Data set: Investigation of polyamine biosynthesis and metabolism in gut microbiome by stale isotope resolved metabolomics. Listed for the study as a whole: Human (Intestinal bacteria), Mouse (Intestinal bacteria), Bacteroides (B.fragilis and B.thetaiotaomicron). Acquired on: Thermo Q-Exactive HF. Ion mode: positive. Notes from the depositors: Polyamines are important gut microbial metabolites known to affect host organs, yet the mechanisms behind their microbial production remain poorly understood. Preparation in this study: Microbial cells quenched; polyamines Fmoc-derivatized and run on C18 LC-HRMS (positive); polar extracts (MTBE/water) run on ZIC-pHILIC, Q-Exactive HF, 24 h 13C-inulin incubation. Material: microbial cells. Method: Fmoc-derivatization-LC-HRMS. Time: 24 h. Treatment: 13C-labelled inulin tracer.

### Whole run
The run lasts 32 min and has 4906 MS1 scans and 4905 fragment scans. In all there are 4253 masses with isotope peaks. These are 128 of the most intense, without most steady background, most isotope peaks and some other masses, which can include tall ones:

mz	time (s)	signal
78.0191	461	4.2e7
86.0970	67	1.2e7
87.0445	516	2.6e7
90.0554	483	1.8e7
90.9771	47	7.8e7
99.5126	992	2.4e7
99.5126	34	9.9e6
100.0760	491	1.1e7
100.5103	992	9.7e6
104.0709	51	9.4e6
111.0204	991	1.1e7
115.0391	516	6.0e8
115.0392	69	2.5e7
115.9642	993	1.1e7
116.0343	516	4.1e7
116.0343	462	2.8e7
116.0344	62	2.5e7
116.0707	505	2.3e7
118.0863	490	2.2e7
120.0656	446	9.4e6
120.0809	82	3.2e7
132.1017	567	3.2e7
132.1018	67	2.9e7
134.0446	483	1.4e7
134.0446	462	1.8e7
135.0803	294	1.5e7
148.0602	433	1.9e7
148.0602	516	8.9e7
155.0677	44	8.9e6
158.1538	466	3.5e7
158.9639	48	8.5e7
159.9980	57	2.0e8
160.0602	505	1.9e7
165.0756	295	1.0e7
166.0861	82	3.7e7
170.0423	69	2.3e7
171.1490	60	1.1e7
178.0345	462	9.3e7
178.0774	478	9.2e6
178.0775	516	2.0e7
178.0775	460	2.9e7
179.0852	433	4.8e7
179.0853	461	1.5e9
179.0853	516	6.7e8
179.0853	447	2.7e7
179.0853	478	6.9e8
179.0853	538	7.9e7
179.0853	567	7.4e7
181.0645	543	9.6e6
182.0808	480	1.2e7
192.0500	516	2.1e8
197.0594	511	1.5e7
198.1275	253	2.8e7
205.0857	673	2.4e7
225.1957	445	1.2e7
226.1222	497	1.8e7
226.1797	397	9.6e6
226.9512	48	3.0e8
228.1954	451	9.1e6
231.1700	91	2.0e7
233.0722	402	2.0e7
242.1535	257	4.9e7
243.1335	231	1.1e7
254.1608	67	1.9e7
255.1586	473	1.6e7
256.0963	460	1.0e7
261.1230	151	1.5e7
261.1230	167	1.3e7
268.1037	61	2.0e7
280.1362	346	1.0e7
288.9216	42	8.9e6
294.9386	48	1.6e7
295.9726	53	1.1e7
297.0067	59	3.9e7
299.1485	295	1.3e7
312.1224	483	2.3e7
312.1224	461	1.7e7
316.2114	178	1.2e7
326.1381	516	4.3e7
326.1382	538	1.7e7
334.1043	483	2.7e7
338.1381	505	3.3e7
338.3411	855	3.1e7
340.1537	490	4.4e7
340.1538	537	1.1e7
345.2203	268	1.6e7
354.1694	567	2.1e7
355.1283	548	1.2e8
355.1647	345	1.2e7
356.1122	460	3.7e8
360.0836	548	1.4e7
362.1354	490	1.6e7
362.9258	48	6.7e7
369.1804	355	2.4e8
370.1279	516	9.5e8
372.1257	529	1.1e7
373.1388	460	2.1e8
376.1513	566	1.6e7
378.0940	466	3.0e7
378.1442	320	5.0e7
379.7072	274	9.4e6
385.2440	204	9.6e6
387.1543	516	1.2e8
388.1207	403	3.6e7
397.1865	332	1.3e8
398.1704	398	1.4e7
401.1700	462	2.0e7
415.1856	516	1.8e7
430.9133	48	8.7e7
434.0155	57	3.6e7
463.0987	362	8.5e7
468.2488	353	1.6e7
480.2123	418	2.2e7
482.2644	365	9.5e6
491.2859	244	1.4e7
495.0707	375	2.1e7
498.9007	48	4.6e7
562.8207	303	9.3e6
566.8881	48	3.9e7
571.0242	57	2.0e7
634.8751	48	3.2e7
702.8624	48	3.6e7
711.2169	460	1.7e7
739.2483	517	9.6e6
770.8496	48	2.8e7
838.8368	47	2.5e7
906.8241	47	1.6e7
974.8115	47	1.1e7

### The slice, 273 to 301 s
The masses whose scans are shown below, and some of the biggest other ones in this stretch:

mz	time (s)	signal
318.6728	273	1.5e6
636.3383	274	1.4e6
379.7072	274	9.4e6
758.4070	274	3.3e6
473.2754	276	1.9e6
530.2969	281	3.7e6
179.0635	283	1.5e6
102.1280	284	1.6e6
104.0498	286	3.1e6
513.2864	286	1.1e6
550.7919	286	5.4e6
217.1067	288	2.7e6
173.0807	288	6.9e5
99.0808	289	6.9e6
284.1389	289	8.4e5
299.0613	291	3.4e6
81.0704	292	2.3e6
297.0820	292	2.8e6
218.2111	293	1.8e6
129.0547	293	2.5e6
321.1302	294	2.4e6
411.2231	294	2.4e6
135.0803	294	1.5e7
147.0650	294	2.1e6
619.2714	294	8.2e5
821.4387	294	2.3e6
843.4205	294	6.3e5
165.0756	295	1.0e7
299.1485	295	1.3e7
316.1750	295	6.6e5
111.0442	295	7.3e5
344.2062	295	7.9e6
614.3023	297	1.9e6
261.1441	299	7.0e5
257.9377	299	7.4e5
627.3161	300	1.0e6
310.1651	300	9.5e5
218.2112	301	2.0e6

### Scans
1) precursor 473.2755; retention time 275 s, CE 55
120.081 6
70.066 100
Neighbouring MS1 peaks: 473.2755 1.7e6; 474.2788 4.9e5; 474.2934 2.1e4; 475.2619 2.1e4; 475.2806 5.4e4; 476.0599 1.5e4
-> The ion is C25H37N4O5+. Likely class: Polypeptides.
Assigned peaks: 70.066: C4H8N+; 120.081: C8H10N+

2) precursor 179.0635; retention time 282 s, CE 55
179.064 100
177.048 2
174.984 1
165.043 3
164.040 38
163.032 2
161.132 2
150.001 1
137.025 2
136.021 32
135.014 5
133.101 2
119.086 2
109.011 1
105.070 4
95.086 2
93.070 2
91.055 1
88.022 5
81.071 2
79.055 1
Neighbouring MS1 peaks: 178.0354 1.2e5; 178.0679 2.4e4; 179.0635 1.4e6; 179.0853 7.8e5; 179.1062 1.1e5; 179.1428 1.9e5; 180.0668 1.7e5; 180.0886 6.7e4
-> Tentatively N,N-dimethyl-1,3-benzothiazol-2-amine, CN(C)c1nc2ccccc2s1 (C9H10N2S, [M+H]+).
Chance of each structure for C9H10N2S [M+H]+: N,N-dimethyl-1,3-benzothiazol-2-amine, CN(C)c1nc2ccccc2s1 65%; none of these 35%
Assigned peaks: 81.071: C6H9+ (loss of C3H2N2S); 88.022: C3H6NS+ (loss of C6H5N); 93.070: C7H9+ (loss of C2H2N2S); 105.070: C8H9+ (loss of CH2N2S); 119.086: C9H11+ (loss of N2S); 135.014: C7H5NS+•; 136.021: C7H6NS+ (loss of C2H5N); 163.032: C8H7N2S+ (loss of CH4); 164.040: C8H8N2S+•; 179.064: C9H11N2S+ (precursor)

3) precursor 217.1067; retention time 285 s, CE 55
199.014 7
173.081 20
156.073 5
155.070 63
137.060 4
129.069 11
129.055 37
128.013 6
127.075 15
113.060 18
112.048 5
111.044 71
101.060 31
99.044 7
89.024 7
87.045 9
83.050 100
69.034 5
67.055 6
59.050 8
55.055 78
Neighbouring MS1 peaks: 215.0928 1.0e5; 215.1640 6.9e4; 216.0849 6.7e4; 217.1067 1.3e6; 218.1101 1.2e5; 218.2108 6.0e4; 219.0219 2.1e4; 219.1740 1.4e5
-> Ion C10H17O5+, likely [M+H]+ of C10H16O5; structure open.
Assigned peaks: 55.055: C4H7+; 59.050: C3H7O+; 67.055: C5H7+; 69.034: C4H5O+; 83.050: C5H7O+; 87.045: C4H7O2+; 89.024: C3H5O3+; 99.044: C5H7O2+; 101.060: C5H9O2+; 111.044: C6H7O2+; 113.060: C6H9O2+; 127.075: C7H11O2+ (loss of C3H6O3); 129.055: C6H9O3+ (loss of C4H8O2); 137.060: C8H9O2+; 155.070: C8H11O3+ (loss of C2H6O2); 173.081: C8H13O4+ (loss of C2H4O)

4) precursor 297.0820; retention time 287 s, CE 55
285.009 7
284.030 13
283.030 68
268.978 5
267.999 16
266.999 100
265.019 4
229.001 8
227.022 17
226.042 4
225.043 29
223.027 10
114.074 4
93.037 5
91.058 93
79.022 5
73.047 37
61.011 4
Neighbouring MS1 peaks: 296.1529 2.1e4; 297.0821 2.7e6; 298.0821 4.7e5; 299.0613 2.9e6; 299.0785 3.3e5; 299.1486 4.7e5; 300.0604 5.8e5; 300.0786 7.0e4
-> Reads as siloxane background ion.

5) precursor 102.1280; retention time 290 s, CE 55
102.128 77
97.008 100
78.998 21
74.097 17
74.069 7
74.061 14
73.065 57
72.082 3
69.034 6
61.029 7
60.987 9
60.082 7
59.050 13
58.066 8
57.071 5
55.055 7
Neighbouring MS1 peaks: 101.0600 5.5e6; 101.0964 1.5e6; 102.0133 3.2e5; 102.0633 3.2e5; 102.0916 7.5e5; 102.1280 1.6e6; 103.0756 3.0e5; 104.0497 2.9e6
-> Tentative composition C6H16N+. This spectrum alone may not be enough to confirm it. Much of the strong signal is not assigned to this ion.

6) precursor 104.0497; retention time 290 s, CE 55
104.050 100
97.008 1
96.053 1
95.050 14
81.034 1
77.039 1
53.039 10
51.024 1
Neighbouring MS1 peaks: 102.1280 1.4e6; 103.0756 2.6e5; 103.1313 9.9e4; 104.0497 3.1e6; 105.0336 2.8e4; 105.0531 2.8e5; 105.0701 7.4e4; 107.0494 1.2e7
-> The ion is C7H6N+.

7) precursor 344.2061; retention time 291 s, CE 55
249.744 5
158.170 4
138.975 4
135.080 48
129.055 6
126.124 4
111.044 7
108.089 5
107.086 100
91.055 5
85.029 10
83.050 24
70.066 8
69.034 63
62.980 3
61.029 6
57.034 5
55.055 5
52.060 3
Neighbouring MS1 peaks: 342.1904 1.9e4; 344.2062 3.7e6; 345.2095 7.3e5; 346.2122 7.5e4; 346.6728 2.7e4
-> Ion C17H30NO6+, likely [M+NH4]+ of C17H26O6; structure open.
Assigned peaks: 55.055: C4H7+; 57.034: C3H5O+; 61.029: C2H5O2+; 69.034: C4H5O+; 83.050: C5H7O+; 85.029: C4H5O2+; 91.055: C7H7+; 107.086: C8H11+; 111.044: C6H7O2+; 129.055: C6H9O3+; 135.080: C9H11O+

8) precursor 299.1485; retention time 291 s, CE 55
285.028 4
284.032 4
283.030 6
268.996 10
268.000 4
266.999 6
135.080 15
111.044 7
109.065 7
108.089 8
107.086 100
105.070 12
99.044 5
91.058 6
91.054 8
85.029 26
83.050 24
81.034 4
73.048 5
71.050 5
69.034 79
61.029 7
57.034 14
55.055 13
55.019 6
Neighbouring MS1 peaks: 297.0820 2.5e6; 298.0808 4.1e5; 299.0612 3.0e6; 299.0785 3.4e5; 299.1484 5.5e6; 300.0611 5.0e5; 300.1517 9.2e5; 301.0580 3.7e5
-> Ion C15H23O6+, likely [M+H]+ of C15H22O6; structure open.
Assigned peaks: 55.019: C3H3O+; 55.055: C4H7+; 57.034: C3H5O+; 61.029: C2H5O2+; 69.034: C4H5O+; 71.050: C4H7O+; 83.050: C5H7O+; 85.029: C4H5O2+; 91.054: C7H7+; 99.044: C5H7O2+; 105.070: C8H9+; 107.086: C8H11+; 109.065: C7H9O+; 111.044: C6H7O2+; 135.080: C9H11O+

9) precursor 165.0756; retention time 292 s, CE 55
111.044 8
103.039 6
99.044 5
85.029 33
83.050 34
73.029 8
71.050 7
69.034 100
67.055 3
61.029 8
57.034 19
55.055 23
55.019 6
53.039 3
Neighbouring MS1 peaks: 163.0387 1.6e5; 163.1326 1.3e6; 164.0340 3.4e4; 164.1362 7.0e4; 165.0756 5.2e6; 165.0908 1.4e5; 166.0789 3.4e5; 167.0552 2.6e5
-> The ion is C6H13O5+. Likely class: Organooxygen compounds.
Assigned peaks: 55.019: C3H3O+; 55.055: C4H7+; 57.034: C3H5O+; 61.029: C2H5O2+; 69.034: C4H5O+; 71.050: C4H7O+ (loss of C2H6O4); 73.029: C3H5O2+ (loss of C3H8O3); 83.050: C5H7O+; 85.029: C4H5O2+; 99.044: C5H7O2+; 103.039: C4H7O3+ (loss of C2H6O2); 111.044: C6H7O2+ (loss of 3 H2O)

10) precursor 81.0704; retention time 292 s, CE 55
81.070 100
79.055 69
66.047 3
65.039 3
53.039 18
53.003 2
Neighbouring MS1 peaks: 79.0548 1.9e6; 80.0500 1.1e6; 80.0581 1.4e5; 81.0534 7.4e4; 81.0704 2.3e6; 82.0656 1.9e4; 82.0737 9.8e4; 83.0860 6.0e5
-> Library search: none. No confident formula. Losses from the precursor: C2H4 to 53.039. Low-mass fragments fit 79.055 C6H7+.

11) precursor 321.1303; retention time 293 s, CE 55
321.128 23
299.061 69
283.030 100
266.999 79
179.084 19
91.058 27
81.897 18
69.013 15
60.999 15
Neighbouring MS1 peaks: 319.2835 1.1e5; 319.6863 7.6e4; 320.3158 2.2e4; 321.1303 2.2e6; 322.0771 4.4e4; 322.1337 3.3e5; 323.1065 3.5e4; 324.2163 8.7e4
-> Appears at about the same time as scan 8, and together they fit one molecule, C15H22O6, as [M+H]+ there and [M+Na]+ here. That would make the ion C15H22NaO6+.

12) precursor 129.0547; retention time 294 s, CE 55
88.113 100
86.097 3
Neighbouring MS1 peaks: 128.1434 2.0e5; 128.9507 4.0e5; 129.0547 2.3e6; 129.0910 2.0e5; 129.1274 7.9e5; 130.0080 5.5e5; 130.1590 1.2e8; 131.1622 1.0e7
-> The ion is C6H9O3+. Possibly formed in the source. Much of the strong signal is not assigned to this ion.

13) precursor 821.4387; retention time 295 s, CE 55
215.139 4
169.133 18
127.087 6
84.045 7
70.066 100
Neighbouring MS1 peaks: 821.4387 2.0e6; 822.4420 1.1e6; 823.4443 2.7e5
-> The ion is C38H61N8O12+. Likely class: Polypeptides.
Assigned peaks: 70.066: C4H8N+; 84.045: C4H6NO+; 127.087: C6H11N2O+; 169.133: C9H17N2O+

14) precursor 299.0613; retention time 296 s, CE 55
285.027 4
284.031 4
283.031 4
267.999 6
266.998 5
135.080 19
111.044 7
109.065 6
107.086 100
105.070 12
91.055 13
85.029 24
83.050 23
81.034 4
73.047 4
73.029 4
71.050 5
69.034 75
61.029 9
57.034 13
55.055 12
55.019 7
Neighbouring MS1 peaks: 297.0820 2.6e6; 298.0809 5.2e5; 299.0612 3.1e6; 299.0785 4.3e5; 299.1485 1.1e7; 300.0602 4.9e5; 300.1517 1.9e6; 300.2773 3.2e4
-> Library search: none. No confident formula. Low-mass fragments fit 91.055 C7H7+, 85.029 C4H5O2+, 83.050 C5H7O+. The spectrum may be mixed.

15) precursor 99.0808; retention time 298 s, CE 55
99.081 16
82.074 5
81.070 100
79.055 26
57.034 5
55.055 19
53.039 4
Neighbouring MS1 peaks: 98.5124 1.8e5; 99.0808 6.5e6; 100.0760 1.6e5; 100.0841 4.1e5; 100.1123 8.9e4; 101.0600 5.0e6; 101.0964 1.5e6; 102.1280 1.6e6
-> Ion C6H11O+, likely [M+H]+ of C6H10O; structure open.
Chance of each structure for C6H10O [M+H]+: Cyclohexanone, O=C1CCCCC1 25%; 3-methylcyclopentanone, CC1CCC(=O)C1 8%; 4-hexen-3-one, CC=CC(=O)CC 7%; none of these 60%
Assigned peaks: 55.055: C4H7+ (loss of C2H4O); 57.034: C3H5O+ (loss of C3H6); 81.070: C6H9+ (loss of H2O); 99.081: C6H11O+ (precursor)

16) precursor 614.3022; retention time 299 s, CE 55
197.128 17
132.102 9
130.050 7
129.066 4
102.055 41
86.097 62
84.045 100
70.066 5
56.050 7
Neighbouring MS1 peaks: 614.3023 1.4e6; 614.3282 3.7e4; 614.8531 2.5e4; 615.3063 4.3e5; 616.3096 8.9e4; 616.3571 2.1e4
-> The ion is C27H44N5O11+. Likely class: Polypeptides. A better scan would help confirm this.
Assigned peaks: 56.050: C3H6N+; 70.066: C4H8N+; 84.045: C4H6NO+; 86.097: C5H12N+; 102.055: C4H8NO2+; 129.066: C5H9N2O2+; 130.050: C5H8NO3+; 132.102: C6H14NO2+; 197.128: C10H17N2O2+

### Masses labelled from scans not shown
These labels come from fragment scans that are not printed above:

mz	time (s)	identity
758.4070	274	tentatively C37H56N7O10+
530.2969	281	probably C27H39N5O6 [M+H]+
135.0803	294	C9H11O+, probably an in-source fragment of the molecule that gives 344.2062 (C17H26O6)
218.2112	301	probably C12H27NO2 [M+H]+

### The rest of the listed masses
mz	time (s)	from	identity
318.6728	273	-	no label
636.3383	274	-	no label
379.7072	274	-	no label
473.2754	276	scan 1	C25H37N4O5+
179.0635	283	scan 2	tentatively N,N-dimethyl-1,3-benzothiazol-2-amine, C9H10N2S [M+H]+, usually a lab contaminant
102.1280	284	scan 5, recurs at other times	tentatively C6H16N+ (the spectrum may be mixed) (perhaps background, or a peak's tail)
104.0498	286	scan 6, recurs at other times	probably C7H6N+ (perhaps background, or a peak's tail)
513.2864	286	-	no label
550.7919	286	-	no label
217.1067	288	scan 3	probably C10H16O5 [M+H]+
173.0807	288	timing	probably an in-source fragment of the molecule that gives 217.1067 (C10H16O5)
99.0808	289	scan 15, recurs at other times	probably C6H10O [M+H]+ (perhaps background, or a peak's tail)
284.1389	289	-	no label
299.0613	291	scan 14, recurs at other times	no label (perhaps background, or a peak's tail)
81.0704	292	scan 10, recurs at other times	no label (perhaps background, or a peak's tail)
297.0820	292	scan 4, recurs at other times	probably a siloxane background ion (perhaps background, or a peak's tail)
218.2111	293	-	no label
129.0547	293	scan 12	probably C6H9O3+ (the spectrum may be mixed)
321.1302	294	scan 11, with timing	probably [M+Na]+ of the molecule that gives 299.1485 (C15H22O6)
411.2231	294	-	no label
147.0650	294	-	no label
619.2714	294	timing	probably [2M+Na]+ of the molecule that gives 299.1485 (C15H22O6)
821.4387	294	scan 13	C38H61N8O12+
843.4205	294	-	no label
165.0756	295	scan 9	C6H13O5+
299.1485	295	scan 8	probably C15H22O6 [M+H]+
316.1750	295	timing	probably [M+NH4]+ of the molecule that gives 299.1485 (C15H22O6)
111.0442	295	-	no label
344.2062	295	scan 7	probably C17H26O6 [M+NH4]+
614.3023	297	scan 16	probably C27H44N5O11+
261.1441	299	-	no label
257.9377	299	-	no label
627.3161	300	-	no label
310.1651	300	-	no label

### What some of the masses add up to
- At 288 s, 2 masses probably come from one molecule, C10H16O5: 217.1067 [M+H]+ and 173.0807 fragment.
- At 295 s, 4 masses probably come from one molecule, C15H22O6: 299.1485 [M+H]+, 321.1302 [M+Na]+, 316.1750 [M+NH4]+ and 619.2714 [2M+Na]+.
- At 295 s, 2 masses probably come from one molecule, C17H26O6: 344.2062 [M+NH4]+ and 135.0803 fragment.